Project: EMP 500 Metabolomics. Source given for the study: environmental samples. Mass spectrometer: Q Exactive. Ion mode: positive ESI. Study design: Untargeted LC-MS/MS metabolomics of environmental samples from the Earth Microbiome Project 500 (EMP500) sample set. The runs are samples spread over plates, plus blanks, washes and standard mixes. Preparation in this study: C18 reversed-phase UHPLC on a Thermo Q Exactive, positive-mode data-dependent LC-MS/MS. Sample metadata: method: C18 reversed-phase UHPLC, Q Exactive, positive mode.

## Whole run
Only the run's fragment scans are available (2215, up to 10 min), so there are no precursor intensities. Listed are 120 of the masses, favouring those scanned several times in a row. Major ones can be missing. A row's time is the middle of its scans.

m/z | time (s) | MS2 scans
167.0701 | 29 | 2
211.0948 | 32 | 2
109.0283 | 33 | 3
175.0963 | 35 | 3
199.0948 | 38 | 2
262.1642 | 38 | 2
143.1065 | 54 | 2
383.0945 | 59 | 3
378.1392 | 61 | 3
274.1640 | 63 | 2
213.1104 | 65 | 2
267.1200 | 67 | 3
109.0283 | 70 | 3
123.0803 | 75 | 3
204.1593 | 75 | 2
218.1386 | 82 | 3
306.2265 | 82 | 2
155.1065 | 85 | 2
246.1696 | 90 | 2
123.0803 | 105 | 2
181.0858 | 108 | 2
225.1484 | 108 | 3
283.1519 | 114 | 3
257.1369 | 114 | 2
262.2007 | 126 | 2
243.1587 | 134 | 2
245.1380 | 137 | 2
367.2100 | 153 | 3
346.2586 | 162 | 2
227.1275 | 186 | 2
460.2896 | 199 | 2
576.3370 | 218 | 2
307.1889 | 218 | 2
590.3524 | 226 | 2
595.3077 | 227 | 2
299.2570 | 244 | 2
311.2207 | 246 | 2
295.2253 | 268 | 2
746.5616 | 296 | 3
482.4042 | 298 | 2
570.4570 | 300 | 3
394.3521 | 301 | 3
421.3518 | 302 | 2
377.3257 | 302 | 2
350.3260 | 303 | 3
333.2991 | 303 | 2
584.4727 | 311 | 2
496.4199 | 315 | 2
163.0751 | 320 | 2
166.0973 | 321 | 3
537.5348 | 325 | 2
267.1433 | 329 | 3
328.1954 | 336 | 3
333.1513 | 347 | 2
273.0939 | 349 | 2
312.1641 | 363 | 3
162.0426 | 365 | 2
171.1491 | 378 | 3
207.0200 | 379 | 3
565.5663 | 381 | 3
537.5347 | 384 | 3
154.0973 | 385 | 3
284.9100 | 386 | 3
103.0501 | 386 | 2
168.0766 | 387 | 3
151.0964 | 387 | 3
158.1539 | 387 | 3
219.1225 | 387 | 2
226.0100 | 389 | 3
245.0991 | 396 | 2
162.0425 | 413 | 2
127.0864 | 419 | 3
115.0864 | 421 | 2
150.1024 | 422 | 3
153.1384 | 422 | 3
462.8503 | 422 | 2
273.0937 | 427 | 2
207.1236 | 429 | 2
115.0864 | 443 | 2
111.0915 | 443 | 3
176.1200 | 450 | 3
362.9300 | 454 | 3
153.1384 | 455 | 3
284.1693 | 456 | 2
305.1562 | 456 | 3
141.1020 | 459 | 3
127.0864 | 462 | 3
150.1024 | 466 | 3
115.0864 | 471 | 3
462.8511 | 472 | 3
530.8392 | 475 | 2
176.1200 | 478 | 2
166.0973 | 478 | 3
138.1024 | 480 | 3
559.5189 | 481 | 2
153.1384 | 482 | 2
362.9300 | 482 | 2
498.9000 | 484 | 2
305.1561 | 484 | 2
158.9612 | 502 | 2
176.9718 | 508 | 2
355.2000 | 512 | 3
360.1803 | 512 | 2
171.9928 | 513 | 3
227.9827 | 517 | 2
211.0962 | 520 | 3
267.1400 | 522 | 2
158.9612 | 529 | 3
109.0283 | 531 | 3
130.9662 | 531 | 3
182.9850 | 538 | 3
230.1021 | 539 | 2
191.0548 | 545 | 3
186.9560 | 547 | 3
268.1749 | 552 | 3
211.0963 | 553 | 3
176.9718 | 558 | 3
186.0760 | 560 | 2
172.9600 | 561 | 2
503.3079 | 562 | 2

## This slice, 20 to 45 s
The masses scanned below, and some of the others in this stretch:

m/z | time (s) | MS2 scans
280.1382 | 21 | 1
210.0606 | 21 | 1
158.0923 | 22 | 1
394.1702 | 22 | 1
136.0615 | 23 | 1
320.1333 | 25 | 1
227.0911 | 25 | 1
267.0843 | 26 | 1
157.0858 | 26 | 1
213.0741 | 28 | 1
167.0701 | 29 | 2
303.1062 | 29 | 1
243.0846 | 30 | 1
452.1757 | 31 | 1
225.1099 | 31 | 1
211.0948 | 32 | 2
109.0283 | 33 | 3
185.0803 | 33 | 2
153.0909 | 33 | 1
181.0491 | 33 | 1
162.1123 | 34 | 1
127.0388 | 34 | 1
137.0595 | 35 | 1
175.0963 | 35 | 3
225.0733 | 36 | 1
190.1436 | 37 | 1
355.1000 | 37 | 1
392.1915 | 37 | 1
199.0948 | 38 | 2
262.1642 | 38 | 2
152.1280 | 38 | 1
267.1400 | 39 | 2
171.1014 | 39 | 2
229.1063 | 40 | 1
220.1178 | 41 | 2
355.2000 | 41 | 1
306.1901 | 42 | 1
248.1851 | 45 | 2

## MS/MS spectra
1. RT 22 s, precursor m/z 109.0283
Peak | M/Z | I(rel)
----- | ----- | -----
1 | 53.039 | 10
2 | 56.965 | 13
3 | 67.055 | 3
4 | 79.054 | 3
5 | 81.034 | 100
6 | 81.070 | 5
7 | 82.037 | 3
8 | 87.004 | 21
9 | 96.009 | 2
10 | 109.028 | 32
The ion is C6H5O2+.
Possible structures (probability): 27% 1,4-benzoquinone, O=C1C=CC(=O)C=C1 as [M+H]+; 10% 5-Hydroxymethyl-2-furancarboxaldehyde, O=Cc1ccc(CO)o1 as [M+H-H2O]+; 6% 1,2-Benzoquinone, O=C1C=CC=CC1=O as [M+H]+; 57% other
Peak assignments: 109.028: precursor; 81.034: C5H5O+ loss of CO; 53.039: C4H5+ loss of C2O2

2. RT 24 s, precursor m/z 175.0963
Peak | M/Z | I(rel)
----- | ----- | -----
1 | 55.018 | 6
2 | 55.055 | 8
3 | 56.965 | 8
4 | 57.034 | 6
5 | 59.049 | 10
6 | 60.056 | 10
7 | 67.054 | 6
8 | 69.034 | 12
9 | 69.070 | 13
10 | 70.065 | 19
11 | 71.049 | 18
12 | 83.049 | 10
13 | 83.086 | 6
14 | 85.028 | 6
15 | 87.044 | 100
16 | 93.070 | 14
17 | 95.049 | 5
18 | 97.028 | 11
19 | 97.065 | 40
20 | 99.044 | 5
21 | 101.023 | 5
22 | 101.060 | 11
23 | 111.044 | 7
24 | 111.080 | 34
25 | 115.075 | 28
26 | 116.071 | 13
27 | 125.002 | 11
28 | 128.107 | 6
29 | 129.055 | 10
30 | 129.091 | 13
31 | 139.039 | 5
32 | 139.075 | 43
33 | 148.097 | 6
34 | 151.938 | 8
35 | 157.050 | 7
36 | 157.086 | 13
Best formula C8H14O4 as [M+H]+; not identified further.
Peak assignments: 157.086: C8H13O3+ loss of H2O; 139.075: C8H11O2+ loss of 2 H2O; 129.091: C7H13O2+ loss of CH2O2; 129.055: C6H9O3+ loss of C2H6O; 115.075: C6H11O2+ loss of C2H4O2; 111.080: C7H11O+ loss of CH2O2 + H2O; 111.044: C6H7O2+; 101.060: C5H9O2+ loss of C3H6O2; 101.023: C4H5O3+ loss of C4H10O; 99.044: C5H7O2+ loss of C3H8O2; 97.065: C6H9O+ loss of C2H6O3; 97.028: C5H5O2+; 95.049: C6H7O+; 93.070: C7H9+; 87.044: C4H7O2+ loss of C4H8O2; 85.028: C4H5O2+ loss of C4H10O2; 83.086: C6H11+ loss of C2H4O4; 83.049: C5H7O+ loss of C3H8O3; 71.049: C4H7O+; 69.070: C5H9+; 69.034: C4H5O+; 67.054: C5H7+; 59.049: C3H7O+; 57.034: C3H5O+; 55.055: C4H7+; 55.018: C3H3O+

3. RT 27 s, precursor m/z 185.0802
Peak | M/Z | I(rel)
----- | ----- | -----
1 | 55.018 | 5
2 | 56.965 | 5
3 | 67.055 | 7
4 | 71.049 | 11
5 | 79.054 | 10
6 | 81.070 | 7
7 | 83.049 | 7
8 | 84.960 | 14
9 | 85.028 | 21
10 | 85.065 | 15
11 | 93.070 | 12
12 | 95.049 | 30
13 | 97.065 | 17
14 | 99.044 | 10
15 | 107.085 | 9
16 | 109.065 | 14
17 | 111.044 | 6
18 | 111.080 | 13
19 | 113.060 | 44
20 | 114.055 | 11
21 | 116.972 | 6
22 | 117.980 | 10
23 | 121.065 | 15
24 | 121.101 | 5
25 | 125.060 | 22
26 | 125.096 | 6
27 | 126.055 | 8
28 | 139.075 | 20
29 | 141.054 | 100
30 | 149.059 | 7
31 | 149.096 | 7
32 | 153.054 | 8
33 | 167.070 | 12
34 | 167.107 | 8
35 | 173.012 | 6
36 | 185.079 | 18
The ion is C9H13O4+.
Peak assignments: 185.079: precursor; 167.070: C9H11O3+ loss of H2O; 153.054: C8H9O3+ loss of CH4O; 149.059: C9H9O2+ loss of 2 H2O; 141.054: C7H9O3+ loss of C2H4O; 139.075: C8H11O2+ loss of CH2O2; 125.060: C7H9O2+ loss of C2H4O2; 121.065: C8H9O+ loss of CH2O2 + H2O; 113.060: C6H9O2+ loss of C3H4O2; 111.080: C7H11O+ loss of C2H2O3; 111.044: C6H7O2+ loss of C3H6O2; 109.065: C7H9O+ loss of C2H4O3; 107.085: C8H11+ loss of CH2O4; 99.044: C5H7O2+ loss of C4H6O2; 97.065: C6H9O+ loss of C3H4O3; 95.049: C6H7O+ loss of C3H6O3; 93.070: C7H9+ loss of C2H4O4; 85.065: C5H9O+; 85.028: C4H5O2+; 83.049: C5H7O+; 81.070: C6H9+; 79.054: C6H7+; 71.049: C4H7O+; 67.055: C5H7+; 55.018: C3H3O+

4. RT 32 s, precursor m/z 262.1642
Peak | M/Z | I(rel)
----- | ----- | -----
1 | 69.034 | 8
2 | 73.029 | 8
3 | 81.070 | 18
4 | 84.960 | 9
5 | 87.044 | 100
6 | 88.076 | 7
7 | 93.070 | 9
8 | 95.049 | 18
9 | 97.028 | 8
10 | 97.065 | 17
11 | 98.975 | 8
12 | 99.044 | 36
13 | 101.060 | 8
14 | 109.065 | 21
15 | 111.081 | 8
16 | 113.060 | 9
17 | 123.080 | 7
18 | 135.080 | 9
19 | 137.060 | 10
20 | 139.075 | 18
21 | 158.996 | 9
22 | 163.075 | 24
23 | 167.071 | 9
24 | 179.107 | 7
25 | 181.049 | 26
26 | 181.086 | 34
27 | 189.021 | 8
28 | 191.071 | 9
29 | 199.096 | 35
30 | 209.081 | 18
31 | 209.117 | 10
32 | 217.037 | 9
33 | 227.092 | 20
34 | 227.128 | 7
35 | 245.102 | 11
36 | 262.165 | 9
Likely formula C12H20O5 ([M+NH4]+, ion C12H24NO5+).
Peak assignments: 262.165: precursor; 227.128: C12H19O4+ loss of H2O + NH3; 209.117: C12H17O3+ loss of 2 H2O + NH3; 199.096: C10H15O4+; 181.086: C10H13O3+; 179.107: C11H15O2+; 163.075: C10H11O2+; 139.075: C8H11O2+; 137.060: C8H9O2+; 135.080: C9H11O+; 123.080: C8H11O+; 113.060: C6H9O2+; 111.081: C7H11O+; 109.065: C7H9O+; 101.060: C5H9O2+; 99.044: C5H7O2+; 97.065: C6H9O+; 97.028: C5H5O2+; 95.049: C6H7O+; 93.070: C7H9+; 87.044: C4H7O2+; 81.070: C6H9+; 73.029: C3H5O2+; 69.034: C4H5O+

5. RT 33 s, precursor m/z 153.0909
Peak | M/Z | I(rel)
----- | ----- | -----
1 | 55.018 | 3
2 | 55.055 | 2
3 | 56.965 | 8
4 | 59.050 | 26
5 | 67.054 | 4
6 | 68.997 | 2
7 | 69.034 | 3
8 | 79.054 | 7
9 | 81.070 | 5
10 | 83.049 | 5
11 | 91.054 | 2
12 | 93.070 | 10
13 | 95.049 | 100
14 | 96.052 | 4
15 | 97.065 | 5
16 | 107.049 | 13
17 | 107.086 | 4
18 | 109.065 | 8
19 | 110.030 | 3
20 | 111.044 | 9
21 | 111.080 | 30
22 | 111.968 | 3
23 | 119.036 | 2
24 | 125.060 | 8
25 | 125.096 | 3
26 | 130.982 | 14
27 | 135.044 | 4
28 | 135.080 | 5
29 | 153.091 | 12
The ion is C9H13O2+.
Peak assignments: 153.091: precursor; 135.080: C9H11O+ loss of H2O; 125.060: C7H9O2+ loss of C2H4; 111.080: C7H11O+ loss of C2H2O; 111.044: C6H7O2+ loss of C3H6; 109.065: C7H9O+ loss of C2H4O; 107.086: C8H11+ loss of CH2O2; 107.049: C7H7O+ loss of C2H6O; 97.065: C6H9O+ loss of C3H4O; 95.049: C6H7O+ loss of C3H6O; 93.070: C7H9+ loss of C2H4O2; 83.049: C5H7O+ loss of C4H6O; 81.070: C6H9+ loss of C3H4O2; 79.054: C6H7+ loss of C3H6O2; 59.050: C3H7O+ loss of C6H6O

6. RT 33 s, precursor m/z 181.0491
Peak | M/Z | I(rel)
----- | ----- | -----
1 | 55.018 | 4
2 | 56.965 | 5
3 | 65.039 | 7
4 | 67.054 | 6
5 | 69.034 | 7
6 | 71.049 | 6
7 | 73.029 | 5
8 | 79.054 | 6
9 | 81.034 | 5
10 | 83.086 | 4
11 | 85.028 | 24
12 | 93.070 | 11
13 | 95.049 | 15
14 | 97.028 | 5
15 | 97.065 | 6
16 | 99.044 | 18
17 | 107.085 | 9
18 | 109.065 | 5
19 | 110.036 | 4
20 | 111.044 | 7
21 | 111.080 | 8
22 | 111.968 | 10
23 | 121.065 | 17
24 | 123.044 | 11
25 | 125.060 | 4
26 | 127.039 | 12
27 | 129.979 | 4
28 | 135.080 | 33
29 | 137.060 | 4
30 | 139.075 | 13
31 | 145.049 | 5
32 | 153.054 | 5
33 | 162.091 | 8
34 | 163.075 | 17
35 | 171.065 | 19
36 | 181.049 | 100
Mass differences fit CO to 153.054, CO2 to 137.060, C3H2O3 to 95.049. Low-mass fragments fit 153.054 C8H9O3+, 137.060 C8H9O2+, 127.039 C6H7O3+, 125.060 C7H9O2+, 123.044 C7H7O2+, 121.065 C8H9O+, 111.044 C6H7O2+, 109.065 C7H9O+, 99.044 C5H7O2+, 97.028 C5H5O2+, 95.049 C6H7O+, 93.070 C7H9+, 85.028 C4H5O2+, 81.034 C5H5O+, 79.054 C6H7+, 73.029 C3H5O2+, 71.049 C4H7O+, 69.034 C4H5O+, 67.054 C5H7+, 65.039 C5H5+, 55.018 C3H3O+. No confident formula. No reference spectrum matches.

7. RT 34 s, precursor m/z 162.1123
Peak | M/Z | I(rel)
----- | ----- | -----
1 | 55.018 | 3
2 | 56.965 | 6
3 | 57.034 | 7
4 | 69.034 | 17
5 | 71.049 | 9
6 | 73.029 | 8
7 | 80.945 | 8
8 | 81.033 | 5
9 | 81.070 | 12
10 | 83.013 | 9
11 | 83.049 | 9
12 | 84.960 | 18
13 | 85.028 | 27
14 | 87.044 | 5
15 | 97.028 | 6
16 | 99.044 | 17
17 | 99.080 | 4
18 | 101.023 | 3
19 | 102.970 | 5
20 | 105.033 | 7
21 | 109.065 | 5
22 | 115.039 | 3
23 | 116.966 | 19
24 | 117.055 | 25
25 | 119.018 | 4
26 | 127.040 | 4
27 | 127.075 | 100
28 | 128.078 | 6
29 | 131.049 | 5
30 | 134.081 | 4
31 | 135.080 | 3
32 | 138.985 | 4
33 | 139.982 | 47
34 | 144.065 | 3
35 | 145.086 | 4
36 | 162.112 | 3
Likely formula C7H12O3 ([M+NH4]+, ion C7H16NO3+).
Peak assignments: 162.112: precursor; 127.075: C7H11O2+ loss of H2O + NH3; 117.055: C5H9O3+ loss of C2H7N; 109.065: C7H9O+ loss of 2 H2O + NH3; 99.044: C5H7O2+; 87.044: C4H7O2+ loss of C3H9NO; 85.028: C4H5O2+; 83.049: C5H7O+; 83.013: C4H3O2+; 81.070: C6H9+; 81.033: C5H5O+; 73.029: C3H5O2+ loss of C4H11NO; 71.049: C4H7O+ loss of C3H9NO2; 69.034: C4H5O+; 57.034: C3H5O+

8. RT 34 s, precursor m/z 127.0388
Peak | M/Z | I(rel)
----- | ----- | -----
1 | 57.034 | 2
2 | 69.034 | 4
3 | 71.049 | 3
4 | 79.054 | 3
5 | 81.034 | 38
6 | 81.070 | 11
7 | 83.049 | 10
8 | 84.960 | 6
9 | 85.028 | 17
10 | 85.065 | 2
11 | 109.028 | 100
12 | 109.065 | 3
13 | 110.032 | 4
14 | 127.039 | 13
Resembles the [M+H-H2O]+ spectrum of 3,4-dihydroxyphenylglycol (OCC(O)c1ccc(O)c(O)c1, m/z 153.0546); the precursor differs by -C2H2. That gives C6H7O3+. The formula is firmer than the structure.
Peak assignments: 127.039: precursor; 109.028: C6H5O2+ loss of H2O; 85.028: C4H5O2+ loss of C2H2O; 83.049: C5H7O+ loss of CO2; 81.034: C5H5O+ loss of CH2O2; 71.049: C4H7O+ loss of C2O2; 69.034: C4H5O+ loss of C2H2O2; 57.034: C3H5O+ loss of C3H2O2

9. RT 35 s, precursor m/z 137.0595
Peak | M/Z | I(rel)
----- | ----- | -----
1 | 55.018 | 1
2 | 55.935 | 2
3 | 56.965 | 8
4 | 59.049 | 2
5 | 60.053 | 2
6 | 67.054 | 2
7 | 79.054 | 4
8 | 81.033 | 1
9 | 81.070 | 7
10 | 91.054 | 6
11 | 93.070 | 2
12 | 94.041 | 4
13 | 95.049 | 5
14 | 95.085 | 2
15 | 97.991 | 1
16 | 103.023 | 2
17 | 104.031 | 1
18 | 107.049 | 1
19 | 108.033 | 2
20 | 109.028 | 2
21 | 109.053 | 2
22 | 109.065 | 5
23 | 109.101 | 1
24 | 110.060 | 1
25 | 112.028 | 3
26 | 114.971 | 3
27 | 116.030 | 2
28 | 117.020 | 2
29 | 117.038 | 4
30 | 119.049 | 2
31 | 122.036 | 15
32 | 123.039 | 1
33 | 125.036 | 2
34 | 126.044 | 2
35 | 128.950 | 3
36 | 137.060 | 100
The ion is C8H9O2+.
Peak assignments: 137.060: precursor; 122.036: C7H6O2+•; 119.049: C8H7O+ loss of H2O; 109.065: C7H9O+ loss of CO; 109.028: C6H5O2+ loss of C2H4; 107.049: C7H7O+ loss of CH2O; 95.049: C6H7O+ loss of C2H2O; 94.041: C6H6O+•; 93.070: C7H9+ loss of CO2; 91.054: C7H7+ loss of CH2O2; 81.070: C6H9+ loss of C2O2; 81.033: C5H5O+ loss of C3H4O; 79.054: C6H7+ loss of C2H2O2; 67.054: C5H7+ loss of C3H2O2; 55.018: C3H3O+ loss of C5H6O

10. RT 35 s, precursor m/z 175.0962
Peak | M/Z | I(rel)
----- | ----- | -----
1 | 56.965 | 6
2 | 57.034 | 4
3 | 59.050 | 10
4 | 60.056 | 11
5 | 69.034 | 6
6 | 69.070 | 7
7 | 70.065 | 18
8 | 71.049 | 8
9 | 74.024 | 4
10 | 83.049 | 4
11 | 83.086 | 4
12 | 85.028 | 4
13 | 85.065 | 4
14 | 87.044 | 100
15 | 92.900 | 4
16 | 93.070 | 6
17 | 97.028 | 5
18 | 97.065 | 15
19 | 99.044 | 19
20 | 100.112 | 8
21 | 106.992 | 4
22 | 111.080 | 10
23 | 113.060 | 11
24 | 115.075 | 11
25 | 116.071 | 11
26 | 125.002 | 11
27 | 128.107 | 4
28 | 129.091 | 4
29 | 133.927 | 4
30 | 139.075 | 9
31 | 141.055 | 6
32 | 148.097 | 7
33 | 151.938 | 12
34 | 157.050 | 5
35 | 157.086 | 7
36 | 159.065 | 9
Best formula C8H14O4 as [M+H]+; not identified further.
Peak assignments: 159.065: C7H11O4+ loss of CH4; 157.086: C8H13O3+ loss of H2O; 141.055: C7H9O3+; 139.075: C8H11O2+ loss of 2 H2O; 129.091: C7H13O2+ loss of CH2O2; 115.075: C6H11O2+ loss of C2H4O2; 113.060: C6H9O2+ loss of C2H6O2; 111.080: C7H11O+ loss of CH2O2 + H2O; 99.044: C5H7O2+ loss of C3H8O2; 97.065: C6H9O+ loss of C2H6O3; 97.028: C5H5O2+; 93.070: C7H9+; 87.044: C4H7O2+ loss of C4H8O2; 71.049: C4H7O+; 69.070: C5H9+; 69.034: C4H5O+; 59.050: C3H7O+; 57.034: C3H5O+

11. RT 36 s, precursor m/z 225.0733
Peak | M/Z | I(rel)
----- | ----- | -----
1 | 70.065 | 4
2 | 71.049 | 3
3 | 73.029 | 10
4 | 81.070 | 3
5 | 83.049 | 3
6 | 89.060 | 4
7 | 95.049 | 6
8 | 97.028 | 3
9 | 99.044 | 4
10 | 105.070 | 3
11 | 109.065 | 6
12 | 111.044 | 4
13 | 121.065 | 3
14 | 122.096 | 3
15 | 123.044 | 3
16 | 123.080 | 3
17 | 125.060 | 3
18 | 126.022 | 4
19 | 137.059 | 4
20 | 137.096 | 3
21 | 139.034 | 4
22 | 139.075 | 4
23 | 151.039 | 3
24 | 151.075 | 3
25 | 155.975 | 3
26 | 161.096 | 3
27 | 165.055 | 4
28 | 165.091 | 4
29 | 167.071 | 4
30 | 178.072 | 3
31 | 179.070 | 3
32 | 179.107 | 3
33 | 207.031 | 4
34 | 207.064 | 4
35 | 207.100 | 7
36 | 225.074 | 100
Low-mass fragments fit 125.060 C7H9O2+, 123.080 C8H11O+, 111.044 C6H7O2+, 109.065 C7H9O+, 99.044 C5H7O2+, 97.028 C5H5O2+, 95.049 C6H7O+, 89.060 C4H9O2+, 83.049 C5H7O+, 81.070 C6H9+, 73.029 C3H5O2+, 71.049 C4H7O+, 70.065 C4H8N+. No confident formula. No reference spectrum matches.

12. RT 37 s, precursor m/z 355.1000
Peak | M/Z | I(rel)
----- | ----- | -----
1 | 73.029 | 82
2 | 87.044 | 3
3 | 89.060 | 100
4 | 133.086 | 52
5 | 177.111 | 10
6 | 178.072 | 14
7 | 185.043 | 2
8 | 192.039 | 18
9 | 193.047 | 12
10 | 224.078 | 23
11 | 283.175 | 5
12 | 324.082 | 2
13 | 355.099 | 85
Mass differences fit C6H10O5 to 193.047. Low-mass fragments fit 133.086 C6H13O3+, 89.060 C4H9O2+, 73.029 C3H5O2+. Formula candidates: C14H20NaO9+, score 0.48. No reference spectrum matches.

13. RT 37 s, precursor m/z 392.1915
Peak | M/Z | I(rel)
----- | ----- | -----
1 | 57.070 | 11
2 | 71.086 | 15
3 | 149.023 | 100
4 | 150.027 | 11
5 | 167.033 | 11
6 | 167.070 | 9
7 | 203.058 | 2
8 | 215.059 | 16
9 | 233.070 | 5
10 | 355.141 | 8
Low-mass fragments fit 71.086 C5H11+, 57.070 C4H9+. No confident formula. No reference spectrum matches.

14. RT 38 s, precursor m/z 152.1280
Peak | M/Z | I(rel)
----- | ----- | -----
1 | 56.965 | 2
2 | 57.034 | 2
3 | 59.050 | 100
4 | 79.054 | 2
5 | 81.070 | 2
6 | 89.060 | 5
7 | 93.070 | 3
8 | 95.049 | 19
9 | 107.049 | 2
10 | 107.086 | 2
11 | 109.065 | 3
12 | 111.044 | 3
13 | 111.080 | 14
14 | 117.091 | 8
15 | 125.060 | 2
Likely formula C6H14O3 ([M+NH4]+, ion C6H18NO3+). Likely class: Organooxygen compounds.
Peak assignments: 117.091: C6H13O2+ loss of H2O + NH3; 89.060: C4H9O2+; 59.050: C3H7O+

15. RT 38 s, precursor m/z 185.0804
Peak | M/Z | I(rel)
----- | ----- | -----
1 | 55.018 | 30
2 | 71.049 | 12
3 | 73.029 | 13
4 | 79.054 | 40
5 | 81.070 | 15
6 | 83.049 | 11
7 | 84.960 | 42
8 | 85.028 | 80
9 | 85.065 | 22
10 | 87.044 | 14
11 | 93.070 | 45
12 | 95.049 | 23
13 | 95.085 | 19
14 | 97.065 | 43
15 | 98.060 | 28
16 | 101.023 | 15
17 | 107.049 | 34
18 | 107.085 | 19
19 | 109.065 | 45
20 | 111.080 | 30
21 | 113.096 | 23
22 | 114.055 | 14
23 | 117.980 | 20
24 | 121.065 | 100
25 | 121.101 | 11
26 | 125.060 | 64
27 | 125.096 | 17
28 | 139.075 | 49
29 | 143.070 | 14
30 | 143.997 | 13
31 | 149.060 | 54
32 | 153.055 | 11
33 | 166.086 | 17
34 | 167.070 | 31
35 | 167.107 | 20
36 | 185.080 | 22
The ion is C9H13O4+.
Peak assignments: 185.080: precursor; 167.070: C9H11O3+ loss of H2O; 153.055: C8H9O3+ loss of CH4O; 149.060: C9H9O2+ loss of 2 H2O; 143.070: C7H11O3+ loss of C2H2O; 139.075: C8H11O2+ loss of CH2O2; 125.060: C7H9O2+ loss of C2H4O2; 121.065: C8H9O+ loss of CH2O2 + H2O; 113.096: C7H13O+ loss of C2O3; 111.080: C7H11O+ loss of C2H2O3; 109.065: C7H9O+ loss of C2H4O3; 107.085: C8H11+ loss of CH2O4; 107.049: C7H7O+ loss of C2H6O3; 101.023: C4H5O3+ loss of C5H8O; 97.065: C6H9O+ loss of C3H4O3; 95.085: C7H11+ loss of C2H2O4; 95.049: C6H7O+ loss of C3H6O3; 93.070: C7H9+ loss of C2H4O4; 87.044: C4H7O2+ loss of C5H6O2; 85.065: C5H9O+; 85.028: C4H5O2+; 83.049: C5H7O+; 81.070: C6H9+; 79.054: C6H7+; 73.029: C3H5O2+; 71.049: C4H7O+; 55.018: C3H3O+

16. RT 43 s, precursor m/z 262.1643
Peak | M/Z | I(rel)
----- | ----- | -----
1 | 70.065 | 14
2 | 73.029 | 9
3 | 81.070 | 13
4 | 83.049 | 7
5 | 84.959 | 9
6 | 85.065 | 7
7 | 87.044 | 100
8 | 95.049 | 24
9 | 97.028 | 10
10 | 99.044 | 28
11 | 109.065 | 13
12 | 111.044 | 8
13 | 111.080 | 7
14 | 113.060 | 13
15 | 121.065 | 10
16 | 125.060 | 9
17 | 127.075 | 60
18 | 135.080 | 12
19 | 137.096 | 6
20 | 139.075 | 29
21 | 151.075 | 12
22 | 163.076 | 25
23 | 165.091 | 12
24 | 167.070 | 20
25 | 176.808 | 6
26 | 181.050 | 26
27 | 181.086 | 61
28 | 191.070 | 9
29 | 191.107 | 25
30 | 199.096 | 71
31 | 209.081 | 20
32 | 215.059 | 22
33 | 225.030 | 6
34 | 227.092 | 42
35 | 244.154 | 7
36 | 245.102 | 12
Best ion formula, uncertain: C12H24NO5+.
Peak assignments: 244.154: C12H22NO4+ loss of H2O; 199.096: C10H15O4+; 191.107: C12H15O2+; 181.086: C10H13O3+; 167.070: C9H11O3+; 165.091: C10H13O2+; 163.076: C10H11O2+; 151.075: C9H11O2+; 139.075: C8H11O2+; 137.096: C9H13O+; 135.080: C9H11O+; 127.075: C7H11O2+; 125.060: C7H9O2+; 121.065: C8H9O+; 113.060: C6H9O2+; 111.080: C7H11O+; 111.044: C6H7O2+; 109.065: C7H9O+; 99.044: C5H7O2+; 97.028: C5H5O2+; 95.049: C6H7O+; 87.044: C4H7O2+; 85.065: C5H9O+; 83.049: C5H7O+; 81.070: C6H9+; 73.029: C3H5O2+

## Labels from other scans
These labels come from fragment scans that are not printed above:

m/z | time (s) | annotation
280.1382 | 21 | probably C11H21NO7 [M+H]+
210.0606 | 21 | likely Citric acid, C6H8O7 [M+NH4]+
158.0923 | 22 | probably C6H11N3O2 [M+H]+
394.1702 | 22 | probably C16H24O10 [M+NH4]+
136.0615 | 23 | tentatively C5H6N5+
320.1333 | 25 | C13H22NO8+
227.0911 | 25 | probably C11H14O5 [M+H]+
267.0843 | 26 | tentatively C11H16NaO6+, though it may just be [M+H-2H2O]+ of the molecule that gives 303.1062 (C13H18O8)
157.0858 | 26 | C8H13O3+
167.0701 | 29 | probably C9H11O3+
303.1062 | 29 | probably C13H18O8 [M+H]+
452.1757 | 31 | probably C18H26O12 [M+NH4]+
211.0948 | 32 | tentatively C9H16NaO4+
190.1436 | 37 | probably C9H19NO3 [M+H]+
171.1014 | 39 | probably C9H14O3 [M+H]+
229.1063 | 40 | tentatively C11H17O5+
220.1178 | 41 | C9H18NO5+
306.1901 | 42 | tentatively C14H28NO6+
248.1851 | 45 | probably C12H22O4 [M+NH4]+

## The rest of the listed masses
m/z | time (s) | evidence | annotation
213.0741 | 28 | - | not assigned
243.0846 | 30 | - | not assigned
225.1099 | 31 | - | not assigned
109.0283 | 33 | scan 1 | C6H5O2+
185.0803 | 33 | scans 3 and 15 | C9H13O4+
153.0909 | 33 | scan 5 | C9H13O2+
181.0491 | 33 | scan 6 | not assigned
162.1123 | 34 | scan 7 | probably C7H12O3 [M+NH4]+
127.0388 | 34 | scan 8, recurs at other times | C6H7O3+ (perhaps background, or a peak's tail)
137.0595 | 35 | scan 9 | C8H9O2+
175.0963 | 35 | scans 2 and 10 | probably C8H14O4 [M+H]+
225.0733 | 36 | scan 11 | not assigned
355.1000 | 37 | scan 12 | not assigned
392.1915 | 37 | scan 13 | not assigned
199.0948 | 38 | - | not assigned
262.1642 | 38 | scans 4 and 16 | probably C12H20O5 [M+NH4]+
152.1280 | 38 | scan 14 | probably C6H14O3 [M+NH4]+
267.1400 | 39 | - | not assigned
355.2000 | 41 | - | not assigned